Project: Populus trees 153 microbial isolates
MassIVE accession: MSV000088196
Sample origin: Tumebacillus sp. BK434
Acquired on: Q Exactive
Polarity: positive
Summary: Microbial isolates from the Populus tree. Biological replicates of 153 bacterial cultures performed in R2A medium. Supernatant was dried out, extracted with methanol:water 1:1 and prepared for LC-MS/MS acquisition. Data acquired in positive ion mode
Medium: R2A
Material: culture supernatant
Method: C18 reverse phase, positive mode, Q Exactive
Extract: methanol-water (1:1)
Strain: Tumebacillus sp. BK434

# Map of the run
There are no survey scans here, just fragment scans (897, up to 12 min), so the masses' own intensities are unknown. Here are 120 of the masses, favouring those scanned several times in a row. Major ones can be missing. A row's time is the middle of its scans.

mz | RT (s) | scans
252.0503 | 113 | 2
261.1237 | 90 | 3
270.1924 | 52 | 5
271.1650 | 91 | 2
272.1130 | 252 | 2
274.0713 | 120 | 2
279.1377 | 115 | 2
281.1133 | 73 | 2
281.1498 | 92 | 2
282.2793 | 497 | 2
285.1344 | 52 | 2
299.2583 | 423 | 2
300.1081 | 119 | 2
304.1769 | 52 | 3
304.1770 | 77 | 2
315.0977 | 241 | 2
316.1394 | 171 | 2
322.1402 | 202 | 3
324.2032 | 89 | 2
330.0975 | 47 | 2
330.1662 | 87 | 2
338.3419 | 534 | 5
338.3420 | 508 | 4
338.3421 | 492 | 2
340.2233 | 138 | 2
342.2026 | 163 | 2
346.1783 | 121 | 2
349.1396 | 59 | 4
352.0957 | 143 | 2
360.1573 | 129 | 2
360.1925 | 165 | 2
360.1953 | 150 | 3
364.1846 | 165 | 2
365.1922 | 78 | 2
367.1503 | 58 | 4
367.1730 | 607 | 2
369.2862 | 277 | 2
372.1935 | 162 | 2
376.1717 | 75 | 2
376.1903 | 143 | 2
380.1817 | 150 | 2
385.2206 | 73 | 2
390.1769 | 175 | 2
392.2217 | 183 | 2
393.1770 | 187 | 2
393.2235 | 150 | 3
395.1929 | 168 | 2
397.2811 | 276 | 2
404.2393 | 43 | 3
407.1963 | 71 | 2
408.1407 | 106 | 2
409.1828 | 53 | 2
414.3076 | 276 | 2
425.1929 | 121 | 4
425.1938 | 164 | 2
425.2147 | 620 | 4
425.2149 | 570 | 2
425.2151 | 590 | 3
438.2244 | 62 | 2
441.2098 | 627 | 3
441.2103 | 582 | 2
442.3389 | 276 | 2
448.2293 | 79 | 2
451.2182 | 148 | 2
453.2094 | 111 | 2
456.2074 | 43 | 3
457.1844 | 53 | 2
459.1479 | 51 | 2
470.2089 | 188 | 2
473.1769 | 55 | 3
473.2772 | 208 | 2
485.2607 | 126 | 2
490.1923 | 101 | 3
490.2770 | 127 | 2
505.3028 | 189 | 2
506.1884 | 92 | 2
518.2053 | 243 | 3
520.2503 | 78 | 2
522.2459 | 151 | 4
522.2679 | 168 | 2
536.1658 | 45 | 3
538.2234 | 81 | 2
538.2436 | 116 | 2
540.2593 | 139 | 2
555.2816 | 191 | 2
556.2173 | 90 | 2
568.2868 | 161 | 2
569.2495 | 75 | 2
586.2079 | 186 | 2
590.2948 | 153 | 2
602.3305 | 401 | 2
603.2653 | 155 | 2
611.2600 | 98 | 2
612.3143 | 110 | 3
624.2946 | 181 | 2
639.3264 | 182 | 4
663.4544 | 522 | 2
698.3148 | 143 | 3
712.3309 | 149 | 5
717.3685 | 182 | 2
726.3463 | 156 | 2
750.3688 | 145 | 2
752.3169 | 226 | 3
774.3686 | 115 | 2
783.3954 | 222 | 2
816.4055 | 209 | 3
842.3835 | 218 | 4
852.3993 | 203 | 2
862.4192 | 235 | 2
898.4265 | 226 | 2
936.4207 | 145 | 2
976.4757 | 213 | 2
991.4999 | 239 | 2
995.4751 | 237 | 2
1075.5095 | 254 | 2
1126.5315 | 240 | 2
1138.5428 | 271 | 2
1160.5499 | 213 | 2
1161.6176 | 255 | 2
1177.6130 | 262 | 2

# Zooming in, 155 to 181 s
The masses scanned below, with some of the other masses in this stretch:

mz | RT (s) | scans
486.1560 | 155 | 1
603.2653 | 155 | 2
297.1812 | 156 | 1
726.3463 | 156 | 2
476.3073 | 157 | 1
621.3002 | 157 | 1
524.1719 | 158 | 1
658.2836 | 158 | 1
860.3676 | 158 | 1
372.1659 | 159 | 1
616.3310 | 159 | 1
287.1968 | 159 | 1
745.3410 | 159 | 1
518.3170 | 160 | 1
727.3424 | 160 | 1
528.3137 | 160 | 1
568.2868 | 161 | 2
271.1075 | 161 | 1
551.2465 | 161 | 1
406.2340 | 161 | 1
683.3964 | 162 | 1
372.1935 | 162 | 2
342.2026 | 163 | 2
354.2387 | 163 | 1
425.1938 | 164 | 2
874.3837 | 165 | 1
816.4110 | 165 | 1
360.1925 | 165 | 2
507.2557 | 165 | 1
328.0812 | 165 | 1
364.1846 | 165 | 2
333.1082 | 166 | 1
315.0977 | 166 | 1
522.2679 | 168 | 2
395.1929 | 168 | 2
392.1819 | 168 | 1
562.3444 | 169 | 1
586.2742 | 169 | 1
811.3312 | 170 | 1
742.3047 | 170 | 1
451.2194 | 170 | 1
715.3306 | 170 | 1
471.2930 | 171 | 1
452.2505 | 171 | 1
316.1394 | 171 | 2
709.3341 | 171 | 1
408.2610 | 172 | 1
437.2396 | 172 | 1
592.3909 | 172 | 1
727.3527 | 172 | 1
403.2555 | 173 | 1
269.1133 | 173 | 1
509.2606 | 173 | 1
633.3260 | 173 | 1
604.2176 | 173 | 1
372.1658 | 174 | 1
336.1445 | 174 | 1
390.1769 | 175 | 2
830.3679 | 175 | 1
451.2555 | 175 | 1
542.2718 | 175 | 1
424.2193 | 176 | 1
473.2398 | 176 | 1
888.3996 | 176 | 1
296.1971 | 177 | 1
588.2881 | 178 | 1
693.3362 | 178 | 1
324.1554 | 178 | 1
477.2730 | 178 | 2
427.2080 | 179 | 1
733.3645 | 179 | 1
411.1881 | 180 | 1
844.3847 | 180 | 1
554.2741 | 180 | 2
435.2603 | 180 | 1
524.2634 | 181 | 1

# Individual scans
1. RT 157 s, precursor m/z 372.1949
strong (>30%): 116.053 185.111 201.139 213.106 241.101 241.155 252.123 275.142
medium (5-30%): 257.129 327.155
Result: Ion C17H30N3O4S+, likely [M+H]+ of C17H29N3O4S; structure open. A better scan would help confirm this. Confidence 0.76.
Peak formulas, by exact mass: 116.053: C5H10NS+; 185.111: C9H17N2S+; 201.139: C13H17N2+; 213.106: C10H17N2OS+; 241.101: C11H17N2O2S+; 241.155: C12H21N2O3+; 252.123: C13H18NO4+; 257.129: C15H17N2O2+; 275.142: C12H23N2O3S+ (loss of C5H7NO)

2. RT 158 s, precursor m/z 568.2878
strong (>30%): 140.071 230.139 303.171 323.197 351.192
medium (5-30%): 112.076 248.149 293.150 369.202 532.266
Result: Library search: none. Candidate ion formulas, none certain: C27H42N3O10+ 0.19. Precursor loses 2 H2O to 532.266. Low-mass fragments fit 140.071 C7H10NO2+, 112.076 C6H10NO+.

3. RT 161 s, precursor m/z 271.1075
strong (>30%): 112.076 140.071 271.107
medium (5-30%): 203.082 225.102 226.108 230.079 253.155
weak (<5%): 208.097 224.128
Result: Tentative composition C15H15N2O3+. Confidence 0.65.
Peak formulas, by exact mass: 112.076: C6H10NO+; 140.071: C7H10NO2+; 203.082: C11H11N2O2+ (loss of C4H4O); 225.102: C14H13N2O+ (loss of CH2O2); 271.107: C15H15N2O3+ precursor

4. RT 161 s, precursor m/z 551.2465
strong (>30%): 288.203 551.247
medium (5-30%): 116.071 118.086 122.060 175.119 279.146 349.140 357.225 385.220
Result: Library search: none. No confident formula. Low-mass fragments fit 122.060 C7H8NO+, 118.086 C5H12NO2+, 116.071 C5H10NO2+.

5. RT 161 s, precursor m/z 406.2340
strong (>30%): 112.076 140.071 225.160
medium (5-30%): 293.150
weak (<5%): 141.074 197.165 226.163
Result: Ion C21H32N3O5+, likely [M+H]+ of C21H31N3O5; structure open. Confidence 0.99.
Peak formulas, by exact mass: 112.076: C6H10NO+; 140.071: C7H10NO2+; 197.165: C11H21N2O+; 225.160: C12H21N2O2+; 293.150: C15H21N2O4+

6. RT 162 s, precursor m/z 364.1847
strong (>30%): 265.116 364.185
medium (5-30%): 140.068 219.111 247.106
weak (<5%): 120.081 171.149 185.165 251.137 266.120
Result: Ion C16H27N3NaO5+, likely [M+Na]+ of C16H27N3O5; structure open. Confidence 0.99.
Peak formulas, by exact mass: 140.068: C5H11NNaO2+; 171.149: C9H19N2O+; 219.111: C10H16N2NaO2+; 247.106: C11H16N2NaO3+; 251.137: C11H20N2NaO3+; 265.116: C11H18N2NaO4+ (loss of C5H9NO); 364.185: C16H27N3NaO5+ precursor

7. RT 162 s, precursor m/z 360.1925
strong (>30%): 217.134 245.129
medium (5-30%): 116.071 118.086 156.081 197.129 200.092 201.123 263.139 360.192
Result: Tentatively Pro-Phe-Pro, O=C(NC(Cc1ccccc1)C(=O)N1CCCC1C(=O)O)C1CCCN1 or a related isomer (C19H25N3O4, [M+H]+). Confidence 0.51. Class: Polypeptides.
Possible structures for C19H25N3O4 [M+H]+ (probability): Pro-Phe-Pro, O=C(NC(Cc1ccccc1)C(=O)N1CCCC1C(=O)O)C1CCCN1: 28%; Phe-Pro-Pro, NC(Cc1ccccc1)C(=O)N1CCCC1C(=O)N1CCCC1C(=O)O: 22%; not listed: 50%
Peak formulas, by exact mass: 116.071: C5H10NO2+; 118.086: C5H12NO2+; 156.081: C11H10N+; 197.129: C10H17N2O2+; 200.092: C9H14NO4+; 201.123: C9H17N2O3+; 217.134: C13H17N2O+; 245.129: C14H17N2O2+; 263.139: C14H19N2O3+ (loss of C5H7NO); 360.192: C19H26N3O4+ precursor

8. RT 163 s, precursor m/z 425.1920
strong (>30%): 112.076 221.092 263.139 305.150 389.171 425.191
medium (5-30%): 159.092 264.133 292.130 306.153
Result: Ion C20H29N2O8+, likely [M+H]+ of C20H28N2O8; structure open. Confidence 0.94.
Peak formulas, by exact mass: 112.076: C6H10NO+; 159.092: C10H11N2+; 221.092: C11H13N2O3+; 263.139: C14H19N2O3+; 292.130: C16H20O5+•; 305.150: C16H21N2O4+; 389.171: C20H25N2O6+ (loss of 2 H2O); 425.191: C20H29N2O8+ precursor

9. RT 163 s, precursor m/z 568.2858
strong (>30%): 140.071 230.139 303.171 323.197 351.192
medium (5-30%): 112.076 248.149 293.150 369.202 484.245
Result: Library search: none. Candidate ion formulas, none certain: C27H42N3O10+ 0.38. Low-mass fragments fit 140.071 C7H10NO2+, 112.076 C6H10NO+.

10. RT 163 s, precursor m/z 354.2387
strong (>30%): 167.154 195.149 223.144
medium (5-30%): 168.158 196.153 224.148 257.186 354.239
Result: Ion C18H32N3O4+, likely [M+H]+ of C18H31N3O4; structure open. Confidence 0.92. Class: Carboxylic acids and derivatives.
Peak formulas, by exact mass: 167.154: C10H19N2+; 195.149: C11H19N2O+; 223.144: C12H19N2O2+; 257.186: C13H25N2O3+ (loss of C5H7NO); 354.239: C18H32N3O4+ precursor

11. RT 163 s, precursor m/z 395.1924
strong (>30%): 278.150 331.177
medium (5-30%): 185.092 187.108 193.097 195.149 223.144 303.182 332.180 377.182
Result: Ion C18H27N4O6+, likely [M+H]+ of C18H26N4O6; structure open. Confidence 0.95.
Peak formulas, by exact mass: 185.092: C8H13N2O3+; 187.108: C8H15N2O3+; 193.097: C10H13N2O2+; 195.149: C11H19N2O+; 223.144: C12H19N2O2+; 278.150: C14H20N3O3+; 303.182: C16H23N4O2+ (loss of C2H4O4); 331.177: C17H23N4O3+ (loss of CH2O2 + H2O); 377.182: C18H25N4O5+ (loss of H2O)

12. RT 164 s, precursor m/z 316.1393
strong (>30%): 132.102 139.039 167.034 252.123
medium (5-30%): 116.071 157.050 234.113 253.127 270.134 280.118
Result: Ion C14H22NO7+, likely [M+H]+ of C14H21NO7; structure open. Confidence 0.96.
Peak formulas, by exact mass: 116.071: C5H10NO2+; 132.102: C6H14NO2+; 139.039: C7H7O3+; 157.050: C7H9O4+; 167.034: C8H7O4+; 234.113: C13H16NO3+; 252.123: C13H18NO4+ (loss of CH2O2 + H2O); 270.134: C13H20NO5+ (loss of CH2O2); 280.118: C14H18NO5+ (loss of 2 H2O)

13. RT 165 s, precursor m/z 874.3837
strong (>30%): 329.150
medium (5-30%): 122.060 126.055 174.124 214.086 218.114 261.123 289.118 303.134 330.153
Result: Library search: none. No confident formula. Low-mass fragments fit 174.124 C7H16N3O2+, 126.055 C6H8NO2+, 122.060 C7H8NO+.

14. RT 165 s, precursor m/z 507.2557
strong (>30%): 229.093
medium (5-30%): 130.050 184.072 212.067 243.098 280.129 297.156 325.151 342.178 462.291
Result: Ion C23H35N6O7+, likely [M+H]+ of C23H34N6O7; structure open. Confidence 1.00. Class: Polypeptides.
Peak formulas, by exact mass: 130.050: C5H8NO3+; 184.072: C7H10N3O3+; 212.067: C8H10N3O4+; 229.093: C8H13N4O4+; 243.098: C10H15N2O5+; 280.129: C13H18N3O4+; 297.156: C13H21N4O4+; 325.151: C14H21N4O5+; 342.178: C14H24N5O5+

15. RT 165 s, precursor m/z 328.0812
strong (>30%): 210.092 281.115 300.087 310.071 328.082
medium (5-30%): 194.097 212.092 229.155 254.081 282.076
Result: Ion C17H14NO6+, likely [M+H]+ of C17H13NO6; structure open. Confidence 0.85.
Peak formulas, by exact mass: 194.097: C14H12N+; 210.092: C14H12NO+; 254.081: C15H12NO3+ (loss of C2H2O3); 282.076: C16H12NO4+ (loss of CH2O2); 300.087: C16H14NO5+ (loss of CO); 310.071: C17H12NO5+ (loss of H2O); 328.082: C17H14NO6+ precursor

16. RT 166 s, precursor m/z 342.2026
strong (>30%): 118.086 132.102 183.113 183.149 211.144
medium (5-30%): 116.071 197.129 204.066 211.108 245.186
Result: Comes out with scan 6, and the two masses fit one molecule, C16H27N3O5, as [M+Na]+ there and [M+H]+ here. So this ion is probably C16H28N3O5+.
Peak formulas, by exact mass: 116.071: C5H10NO2+; 118.086: C5H12NO2+; 132.102: C6H14NO2+; 183.113: C9H15N2O2+; 183.149: C10H19N2O+; 197.129: C10H17N2O2+; 211.108: C10H15N2O3+; 211.144: C11H19N2O2+; 245.186: C12H25N2O3+ (loss of C4H3NO2)

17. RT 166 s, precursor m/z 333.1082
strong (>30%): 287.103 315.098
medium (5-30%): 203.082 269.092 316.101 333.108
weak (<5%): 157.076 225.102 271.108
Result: Ion C16H17N2O6+, likely [M+H]+ of C16H16N2O6; structure open. Confidence 0.87.
Possible structures for C16H16N2O6 [M+H]+ (probability): O=C(O)CCC(=O)C(=O)NC(Cc1c[nH]c2ccccc12)C(=O)O (in silico): 7%; O=C(O)CCC1(C(=O)O)NC(C(=O)O)Cc2c1[nH]c1ccccc21: 4%; not listed: 89%
Peak formulas, by exact mass: 203.082: C11H11N2O2+; 269.092: C15H13N2O3+ (loss of CH2O2 + H2O); 271.108: C15H15N2O3+ (loss of CH2O3); 287.103: C15H15N2O4+ (loss of CH2O2); 315.098: C16H15N2O5+ (loss of H2O); 333.108: C16H17N2O6+ precursor

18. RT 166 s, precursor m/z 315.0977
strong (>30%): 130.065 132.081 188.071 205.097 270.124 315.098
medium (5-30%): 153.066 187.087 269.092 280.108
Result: Ion C16H15N2O5+, likely [M+H]+ of C16H14N2O5; structure open. Confidence 0.76.
Peak formulas, by exact mass: 130.065: C9H8N+; 132.081: C9H10N+; 153.066: C7H9N2O2+; 187.087: C11H11N2O+; 188.071: C11H10NO2+; 269.092: C15H13N2O3+ (loss of CH2O2); 315.098: C16H15N2O5+ precursor

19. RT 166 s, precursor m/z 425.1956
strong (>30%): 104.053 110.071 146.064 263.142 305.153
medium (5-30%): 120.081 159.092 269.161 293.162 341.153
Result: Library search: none. No confident formula. Precursor loses C6H10O5 to 263.142. Low-mass fragments fit 159.092 C10H11N2+, 120.081 C8H10N+, 110.071 C5H8N3+. Commonly read as 159.092 (tryptophan immonium), 110.071 (histidine immonium), though other structures fit.

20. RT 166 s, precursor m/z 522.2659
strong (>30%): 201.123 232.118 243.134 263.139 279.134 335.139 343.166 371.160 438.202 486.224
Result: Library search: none. No confident formula.

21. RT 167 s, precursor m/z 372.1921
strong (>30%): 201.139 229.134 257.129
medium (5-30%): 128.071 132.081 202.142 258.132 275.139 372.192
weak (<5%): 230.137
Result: Ion C20H26N3O4+, likely [M+H]+ of C20H25N3O4; structure open. Confidence 0.98.
Peak formulas, by exact mass: 128.071: C6H10NO2+; 132.081: C9H10N+; 201.139: C13H17N2+; 229.134: C14H17N2O+; 257.129: C15H17N2O2+; 275.139: C15H19N2O3+ (loss of C5H7NO); 372.192: C20H26N3O4+ precursor

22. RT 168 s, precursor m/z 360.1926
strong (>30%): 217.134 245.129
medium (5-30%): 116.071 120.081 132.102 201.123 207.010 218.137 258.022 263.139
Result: Ion C19H26N3O4+, likely [M+H]+ of C19H25N3O4; structure open. Confidence 0.93. Class: Polypeptides.
Possible structures for C19H25N3O4 [M+H]+ (probability): Pro-Phe-Pro, O=C(NC(Cc1ccccc1)C(=O)N1CCCC1C(=O)O)C1CCCN1: 46%; Phe-Pro-Pro, NC(Cc1ccccc1)C(=O)N1CCCC1C(=O)N1CCCC1C(=O)O: 19%; not listed: 35%
Peak formulas, by exact mass: 116.071: C5H10NO2+; 120.081: C8H10N+; 132.102: C6H14NO2+; 201.123: C9H17N2O3+; 217.134: C13H17N2O+; 245.129: C14H17N2O2+; 263.139: C14H19N2O3+ (loss of C5H7NO)

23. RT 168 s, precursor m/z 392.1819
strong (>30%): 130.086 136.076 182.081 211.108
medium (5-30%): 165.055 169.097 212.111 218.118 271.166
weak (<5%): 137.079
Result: Ion C19H26N3O6+, likely [M+H]+ of C19H25N3O6; structure open. Confidence 0.77.
Peak formulas, by exact mass: 130.086: C6H12NO2+; 136.076: C8H10NO+; 165.055: C9H9O3+; 169.097: C8H13N2O2+; 182.081: C9H12NO3+; 211.108: C10H15N2O3+; 218.118: C13H16NO2+; 271.166: C13H23N2O4+

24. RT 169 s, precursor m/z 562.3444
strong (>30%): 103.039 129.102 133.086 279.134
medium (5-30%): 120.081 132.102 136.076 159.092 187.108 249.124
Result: The ion is C24H52NO13+. A better scan would help confirm this.

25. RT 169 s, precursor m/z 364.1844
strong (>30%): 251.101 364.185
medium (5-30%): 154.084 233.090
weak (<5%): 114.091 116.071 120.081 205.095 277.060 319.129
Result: Ion C16H27N3NaO5+, likely [M+Na]+ of C16H27N3O5; structure open. Confidence 0.96.
Peak formulas, by exact mass: 114.091: C6H12NO+; 116.071: C5H10NO2+; 120.081: C8H10N+; 154.084: C6H13NNaO2+; 205.095: C9H14N2NaO2+; 233.090: C10H14N2NaO3+; 251.101: C10H16N2NaO4+; 364.185: C16H27N3NaO5+ precursor

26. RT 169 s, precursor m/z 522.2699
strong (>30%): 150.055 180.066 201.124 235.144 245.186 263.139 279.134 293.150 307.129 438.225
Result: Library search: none. No confident formula.

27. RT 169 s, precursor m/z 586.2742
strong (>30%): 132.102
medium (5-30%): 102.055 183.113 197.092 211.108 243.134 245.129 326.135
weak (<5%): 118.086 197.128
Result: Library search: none. No confident formula. Low-mass fragments fit 132.102 C6H14NO2+, 102.055 C4H8NO2+.

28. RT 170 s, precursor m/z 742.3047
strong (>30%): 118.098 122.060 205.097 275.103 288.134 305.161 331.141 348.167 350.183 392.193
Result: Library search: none. Candidate ion formulas, none certain: C34H44N7O12+ 0.12. Low-mass fragments fit 122.060 C7H8NO+, 118.098 C4H12N3O+.

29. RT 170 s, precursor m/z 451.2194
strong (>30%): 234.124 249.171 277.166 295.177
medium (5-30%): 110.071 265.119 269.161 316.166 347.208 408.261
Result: Tentative composition C21H31N4O7+. A better scan would help confirm this. Confidence 0.78.
Peak formulas, by exact mass: 110.071: C5H8N3+; 234.124: C12H16N3O2+; 249.171: C13H21N4O+; 265.119: C13H17N2O4+; 269.161: C12H21N4O3+; 277.166: C14H21N4O2+; 295.177: C14H23N4O3+; 316.166: C17H22N3O3+

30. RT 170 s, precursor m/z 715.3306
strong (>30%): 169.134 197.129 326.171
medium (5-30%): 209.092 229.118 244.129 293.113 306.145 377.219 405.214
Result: Tentative composition C34H47N6O11+. Confidence 0.54.
Peak formulas, by exact mass: 169.134: C9H17N2O+; 197.129: C10H17N2O2+; 209.092: C10H13N2O3+; 229.118: C10H17N2O4+; 244.129: C10H18N3O4+; 293.113: C14H17N2O5+; 306.145: C15H20N3O4+; 326.171: C15H24N3O5+

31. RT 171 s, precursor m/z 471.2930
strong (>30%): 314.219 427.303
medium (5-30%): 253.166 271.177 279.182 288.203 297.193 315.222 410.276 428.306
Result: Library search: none. No confident formula. Precursor loses CO2 to 427.303.

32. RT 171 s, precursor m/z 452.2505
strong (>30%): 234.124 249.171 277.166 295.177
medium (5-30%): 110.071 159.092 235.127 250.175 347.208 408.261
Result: Tentative composition C21H34N5O6+. Confidence 0.60.
Peak formulas, by exact mass: 110.071: C5H8N3+; 159.092: C10H11N2+; 234.124: C12H16N3O2+; 249.171: C13H21N4O+; 277.166: C14H21N4O2+; 295.177: C14H23N4O3+; 347.208: C18H27N4O3+; 408.261: C20H34N5O4+ (loss of CO2)

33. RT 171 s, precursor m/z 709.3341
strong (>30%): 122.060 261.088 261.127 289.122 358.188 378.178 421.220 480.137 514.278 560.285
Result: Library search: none. No confident formula. Low-mass fragments fit 122.060 C7H8NO+.

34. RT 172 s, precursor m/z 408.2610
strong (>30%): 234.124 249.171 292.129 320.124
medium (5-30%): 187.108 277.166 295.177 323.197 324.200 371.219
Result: Ion C20H34N5O4+, likely [M+H]+ of C20H33N5O4; structure open. A better scan would help confirm this. Confidence 0.78.
Peak formulas, by exact mass: 187.108: C8H15N2O3+; 234.124: C12H16N3O2+; 249.171: C13H21N4O+; 277.166: C14H21N4O2+; 292.129: C14H18N3O4+; 295.177: C14H23N4O3+; 323.197: C17H27N2O4+ (loss of C3H7N3)

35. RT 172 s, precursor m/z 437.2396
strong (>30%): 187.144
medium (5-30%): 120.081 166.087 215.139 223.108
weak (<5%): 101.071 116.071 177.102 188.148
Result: Ion C21H33N4O6+, likely [M+H]+ of C21H32N4O6; structure open. Confidence 0.98. Class: Polypeptides.
Peak formulas, by exact mass: 101.071: C4H9N2O+; 120.081: C8H10N+; 166.087: C9H12NO2+; 187.144: C9H19N2O2+; 215.139: C10H19N2O3+; 223.108: C11H15N2O3+

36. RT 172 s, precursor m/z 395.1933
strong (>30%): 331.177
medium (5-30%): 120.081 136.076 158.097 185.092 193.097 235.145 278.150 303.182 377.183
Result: Ion C18H27N4O6+, likely [M+H]+ of C18H26N4O6; structure open. Confidence 0.91.
Peak formulas, by exact mass: 120.081: C8H10N+; 136.076: C8H10NO+; 158.097: C11H12N+; 185.092: C8H13N2O3+; 193.097: C10H13N2O2+; 235.145: C13H19N2O2+; 278.150: C14H20N3O3+; 303.182: C16H23N4O2+ (loss of C2H4O4); 331.177: C17H23N4O3+ (loss of CH2O2 + H2O); 377.183: C18H25N4O5+ (loss of H2O)

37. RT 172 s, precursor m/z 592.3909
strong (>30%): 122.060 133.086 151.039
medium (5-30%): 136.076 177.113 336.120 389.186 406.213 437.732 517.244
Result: Tentative composition C26H58NO13+. A better scan would help confirm this. Confidence 0.74.
Peak formulas, by exact mass: 133.086: C6H13O3+; 151.039: C8H7O3+; 177.113: C8H17O4+

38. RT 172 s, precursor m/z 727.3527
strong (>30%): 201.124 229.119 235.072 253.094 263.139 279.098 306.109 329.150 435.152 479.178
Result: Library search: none. No confident formula.

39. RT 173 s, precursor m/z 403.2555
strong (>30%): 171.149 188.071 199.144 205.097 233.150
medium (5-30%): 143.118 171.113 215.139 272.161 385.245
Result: Tentative composition C18H35N4O6+. Confidence 0.83.
Possible structures for C18H34N4O6 [M+H]+ (probability): CC(C)CC(N)C(=O)NCC(=O)NC(C(=O)NC(CC(C)C)C(=O)O)C(C)O: 10%; not listed: 90%
Peak formulas, by exact mass: 143.118: C7H15N2O+; 171.113: C8H15N2O2+; 171.149: C9H19N2O+; 188.071: C11H10NO2+; 199.144: C10H19N2O2+; 205.097: C11H13N2O2+; 215.139: C10H19N2O3+; 233.150: C10H21N2O4+; 272.161: C12H22N3O4+; 385.245: C18H33N4O5+ (loss of H2O)

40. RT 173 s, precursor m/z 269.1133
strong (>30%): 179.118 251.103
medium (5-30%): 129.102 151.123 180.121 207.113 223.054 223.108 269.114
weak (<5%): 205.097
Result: The ion is C12H17N2O5+. Confidence 0.99. Class: Carboxylic acids and derivatives.
Peak formulas, by exact mass: 129.102: C6H13N2O+; 151.123: C9H15N2+; 179.118: C10H15N2O+ (loss of C2H2O4); 205.097: C11H13N2O2+ (loss of CH2O2 + H2O); 207.113: C11H15N2O2+ (loss of CH2O3); 223.108: C11H15N2O3+ (loss of CH2O2); 251.103: C12H15N2O4+ (loss of H2O); 269.114: C12H17N2O5+ precursor

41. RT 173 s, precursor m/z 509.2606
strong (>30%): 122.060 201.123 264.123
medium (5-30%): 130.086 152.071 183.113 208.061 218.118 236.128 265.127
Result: Ion C24H37N4O8+, likely [M+H]+ of C24H36N4O8; structure open. Confidence 0.97.
Peak formulas, by exact mass: 122.060: C7H8NO+; 130.086: C6H12NO2+; 152.071: C8H10NO2+; 183.113: C9H15N2O2+; 201.123: C9H17N2O3+; 208.061: C10H10NO4+; 218.118: C13H16NO2+; 236.128: C13H18NO3+; 264.123: C14H18NO4+

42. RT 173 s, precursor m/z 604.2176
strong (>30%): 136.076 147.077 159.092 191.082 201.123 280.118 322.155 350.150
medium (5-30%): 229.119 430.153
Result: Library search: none. No confident formula. Low-mass fragments fit 159.092 C10H11N2+, 147.077 C5H11N2O3+, 136.076 C8H10NO+. Commonly read as 159.092 (tryptophan immonium), 136.076 (tyrosine immonium), though other structures fit.

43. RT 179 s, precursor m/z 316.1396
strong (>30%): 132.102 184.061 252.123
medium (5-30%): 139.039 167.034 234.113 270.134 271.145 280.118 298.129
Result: Ion C14H22NO7+, likely [M+H]+ of C14H21NO7; structure open. Confidence 0.90. Class: Carboxylic acids and derivatives.
Peak formulas, by exact mass: 132.102: C6H14NO2+; 139.039: C7H7O3+; 167.034: C8H7O4+; 184.061: C8H10NO4+; 234.113: C13H16NO3+; 252.123: C13H18NO4+ (loss of CH2O2 + H2O); 270.134: C13H20NO5+ (loss of CH2O2); 280.118: C14H18NO5+ (loss of 2 H2O); 298.129: C14H20NO6+ (loss of H2O)

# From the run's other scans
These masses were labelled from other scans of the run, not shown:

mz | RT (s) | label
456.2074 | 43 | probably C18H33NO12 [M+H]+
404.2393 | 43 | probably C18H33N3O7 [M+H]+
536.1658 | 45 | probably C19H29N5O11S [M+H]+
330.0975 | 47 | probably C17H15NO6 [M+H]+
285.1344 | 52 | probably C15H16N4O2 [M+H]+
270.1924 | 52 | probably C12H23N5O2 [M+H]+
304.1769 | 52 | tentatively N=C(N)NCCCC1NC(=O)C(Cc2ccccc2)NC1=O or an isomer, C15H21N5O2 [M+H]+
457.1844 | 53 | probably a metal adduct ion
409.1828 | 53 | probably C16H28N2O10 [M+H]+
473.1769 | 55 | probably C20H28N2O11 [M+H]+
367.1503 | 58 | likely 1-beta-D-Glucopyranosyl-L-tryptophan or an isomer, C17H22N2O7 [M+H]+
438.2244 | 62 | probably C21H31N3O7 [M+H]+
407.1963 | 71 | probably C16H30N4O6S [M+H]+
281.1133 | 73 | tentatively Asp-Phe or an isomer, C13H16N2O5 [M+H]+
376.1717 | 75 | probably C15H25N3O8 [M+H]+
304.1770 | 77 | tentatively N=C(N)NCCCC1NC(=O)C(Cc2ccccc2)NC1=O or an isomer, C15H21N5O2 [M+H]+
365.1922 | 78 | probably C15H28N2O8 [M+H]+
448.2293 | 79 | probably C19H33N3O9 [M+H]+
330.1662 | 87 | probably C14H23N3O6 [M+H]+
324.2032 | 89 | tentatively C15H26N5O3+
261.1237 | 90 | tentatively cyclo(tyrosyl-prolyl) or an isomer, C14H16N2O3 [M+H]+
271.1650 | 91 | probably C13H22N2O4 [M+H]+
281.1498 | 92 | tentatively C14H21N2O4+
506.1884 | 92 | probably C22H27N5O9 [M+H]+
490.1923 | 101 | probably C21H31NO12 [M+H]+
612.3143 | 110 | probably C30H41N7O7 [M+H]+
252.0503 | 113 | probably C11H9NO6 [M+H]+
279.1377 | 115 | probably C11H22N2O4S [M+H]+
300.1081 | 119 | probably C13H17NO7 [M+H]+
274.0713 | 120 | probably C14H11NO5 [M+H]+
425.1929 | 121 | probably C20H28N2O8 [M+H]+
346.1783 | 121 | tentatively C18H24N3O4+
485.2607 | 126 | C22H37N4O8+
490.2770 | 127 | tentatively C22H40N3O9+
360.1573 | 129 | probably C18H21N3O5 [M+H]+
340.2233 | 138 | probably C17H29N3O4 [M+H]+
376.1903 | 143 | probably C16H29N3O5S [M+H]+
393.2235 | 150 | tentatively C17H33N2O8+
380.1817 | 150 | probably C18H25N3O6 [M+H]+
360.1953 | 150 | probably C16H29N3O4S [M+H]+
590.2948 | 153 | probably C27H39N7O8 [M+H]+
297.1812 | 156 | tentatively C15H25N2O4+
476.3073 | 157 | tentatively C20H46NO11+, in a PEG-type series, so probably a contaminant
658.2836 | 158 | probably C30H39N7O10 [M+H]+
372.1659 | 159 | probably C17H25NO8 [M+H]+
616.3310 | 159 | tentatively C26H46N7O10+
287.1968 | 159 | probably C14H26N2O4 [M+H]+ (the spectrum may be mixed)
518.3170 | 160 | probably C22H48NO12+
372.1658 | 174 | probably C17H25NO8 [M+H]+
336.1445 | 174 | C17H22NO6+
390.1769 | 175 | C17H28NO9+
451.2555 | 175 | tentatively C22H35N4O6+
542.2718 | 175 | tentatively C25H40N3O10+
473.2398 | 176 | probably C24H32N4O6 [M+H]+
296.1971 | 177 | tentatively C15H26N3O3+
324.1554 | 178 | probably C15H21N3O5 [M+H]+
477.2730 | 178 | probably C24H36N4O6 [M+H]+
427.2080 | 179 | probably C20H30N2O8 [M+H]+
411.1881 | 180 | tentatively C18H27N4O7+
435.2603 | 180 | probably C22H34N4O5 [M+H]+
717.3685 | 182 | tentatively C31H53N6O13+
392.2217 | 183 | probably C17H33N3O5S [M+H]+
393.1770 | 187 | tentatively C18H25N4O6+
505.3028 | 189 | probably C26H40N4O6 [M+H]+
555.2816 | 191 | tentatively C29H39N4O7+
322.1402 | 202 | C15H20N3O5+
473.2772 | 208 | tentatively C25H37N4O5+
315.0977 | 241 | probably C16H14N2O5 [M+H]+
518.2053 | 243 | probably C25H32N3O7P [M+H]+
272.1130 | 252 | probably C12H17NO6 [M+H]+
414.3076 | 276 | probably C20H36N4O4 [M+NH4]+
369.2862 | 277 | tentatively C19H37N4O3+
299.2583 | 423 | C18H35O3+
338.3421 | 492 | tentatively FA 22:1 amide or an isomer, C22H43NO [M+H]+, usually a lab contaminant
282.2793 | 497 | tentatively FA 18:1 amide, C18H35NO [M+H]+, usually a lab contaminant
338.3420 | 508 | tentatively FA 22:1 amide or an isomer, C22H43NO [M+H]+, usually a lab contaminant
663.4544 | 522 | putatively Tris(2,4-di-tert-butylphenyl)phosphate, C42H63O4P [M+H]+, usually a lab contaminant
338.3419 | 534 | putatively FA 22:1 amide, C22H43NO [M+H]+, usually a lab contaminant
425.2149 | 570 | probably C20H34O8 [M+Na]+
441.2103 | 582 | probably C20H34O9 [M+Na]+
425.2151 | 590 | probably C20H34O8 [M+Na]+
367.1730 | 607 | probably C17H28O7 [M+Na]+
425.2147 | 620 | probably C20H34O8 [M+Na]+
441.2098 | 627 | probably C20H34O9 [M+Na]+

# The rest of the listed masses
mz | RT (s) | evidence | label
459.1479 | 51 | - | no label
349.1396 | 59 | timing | probably [M+H-H2O]+ of the molecule that gives 367.1503 (likely 1-beta-D-Glucopyranosyl-L-tryptophan or an isomer)
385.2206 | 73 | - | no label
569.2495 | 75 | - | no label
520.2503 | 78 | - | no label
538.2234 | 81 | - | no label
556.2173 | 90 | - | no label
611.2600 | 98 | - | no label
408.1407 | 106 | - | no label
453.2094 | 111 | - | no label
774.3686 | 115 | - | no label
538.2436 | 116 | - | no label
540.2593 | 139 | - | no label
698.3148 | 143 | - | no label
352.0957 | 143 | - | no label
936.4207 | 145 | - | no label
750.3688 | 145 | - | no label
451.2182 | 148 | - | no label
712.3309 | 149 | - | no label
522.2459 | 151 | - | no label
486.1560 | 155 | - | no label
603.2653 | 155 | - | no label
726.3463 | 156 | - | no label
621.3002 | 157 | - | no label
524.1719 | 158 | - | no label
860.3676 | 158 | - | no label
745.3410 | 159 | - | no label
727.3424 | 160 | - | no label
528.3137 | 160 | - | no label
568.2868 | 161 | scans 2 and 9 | no label
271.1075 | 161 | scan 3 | tentatively C15H15N2O3+
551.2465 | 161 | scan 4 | no label
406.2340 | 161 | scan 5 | probably C21H31N3O5 [M+H]+
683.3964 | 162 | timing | probably [2M+H]+ of the molecule that gives 342.2026 (C16H27N3O5)
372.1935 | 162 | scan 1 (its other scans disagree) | probably C17H29N3O4S [M+H]+
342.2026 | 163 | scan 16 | probably C16H27N3O5 [M+H]+
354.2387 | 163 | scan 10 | probably C18H31N3O4 [M+H]+
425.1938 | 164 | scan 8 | probably C20H28N2O8 [M+H]+
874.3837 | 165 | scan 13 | no label
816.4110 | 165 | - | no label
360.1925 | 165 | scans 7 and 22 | tentatively Pro-Phe-Pro or an isomer, C19H25N3O4 [M+H]+
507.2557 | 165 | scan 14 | probably C23H34N6O7 [M+H]+
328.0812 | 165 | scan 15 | probably C17H13NO6 [M+H]+
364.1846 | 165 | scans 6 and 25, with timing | probably [M+Na]+ of the molecule that gives 342.2026 (C16H27N3O5)
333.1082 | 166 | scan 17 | probably C16H16N2O6 [M+H]+
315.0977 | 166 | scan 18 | probably C16H14N2O5 [M+H]+
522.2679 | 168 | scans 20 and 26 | no label
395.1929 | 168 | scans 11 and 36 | probably C18H26N4O6 [M+H]+
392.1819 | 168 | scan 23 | probably C19H25N3O6 [M+H]+
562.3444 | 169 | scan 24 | probably C24H52NO13+
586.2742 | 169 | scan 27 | no label
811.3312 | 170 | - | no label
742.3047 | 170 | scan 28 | no label
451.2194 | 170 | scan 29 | tentatively C21H31N4O7+
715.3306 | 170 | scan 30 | tentatively C34H47N6O11+
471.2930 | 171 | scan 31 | no label
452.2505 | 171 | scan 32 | tentatively C21H34N5O6+
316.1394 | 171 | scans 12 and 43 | probably C14H21NO7 [M+H]+
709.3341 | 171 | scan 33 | no label
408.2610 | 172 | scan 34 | probably C20H33N5O4 [M+H]+
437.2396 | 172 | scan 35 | probably C21H32N4O6 [M+H]+
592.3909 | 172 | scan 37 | tentatively C26H58NO13+
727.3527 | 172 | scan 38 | no label
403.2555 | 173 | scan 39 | tentatively C18H35N4O6+
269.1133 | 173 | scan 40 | C12H17N2O5+
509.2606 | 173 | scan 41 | probably C24H36N4O8 [M+H]+
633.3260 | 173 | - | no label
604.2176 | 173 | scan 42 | no label
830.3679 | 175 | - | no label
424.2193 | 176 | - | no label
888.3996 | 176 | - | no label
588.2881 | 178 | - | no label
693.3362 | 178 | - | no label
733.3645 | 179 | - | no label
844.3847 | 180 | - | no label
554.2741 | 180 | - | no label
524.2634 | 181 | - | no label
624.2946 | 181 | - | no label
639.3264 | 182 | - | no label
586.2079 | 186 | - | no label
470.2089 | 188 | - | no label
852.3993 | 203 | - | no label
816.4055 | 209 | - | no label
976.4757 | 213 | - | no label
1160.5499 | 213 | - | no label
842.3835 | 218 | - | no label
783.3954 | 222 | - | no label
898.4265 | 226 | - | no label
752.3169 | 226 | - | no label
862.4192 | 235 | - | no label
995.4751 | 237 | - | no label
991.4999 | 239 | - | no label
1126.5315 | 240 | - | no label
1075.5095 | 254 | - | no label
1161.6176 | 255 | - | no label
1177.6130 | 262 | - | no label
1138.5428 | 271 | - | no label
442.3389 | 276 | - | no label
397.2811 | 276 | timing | probably [M+H]+ of the molecule that gives 414.3076 (C20H36N4O4)
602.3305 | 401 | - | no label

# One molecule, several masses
- At 58 s, 2 masses probably come from one molecule, likely 1-beta-D-Glucopyranosyl-L-tryptophan or an isomer (C17H22N2O7): 367.1503 [M+H]+ and 349.1396 [M+H-H2O]+.
- At 163 s, 3 masses probably come from one molecule, C16H27N3O5: 342.2026 [M+H]+, 364.1846 [M+Na]+ and 683.3964 [2M+H]+.
- At 276 s, 2 masses probably come from one molecule, C20H36N4O4: 414.3076 [M+NH4]+ and 397.2811 [M+H]+.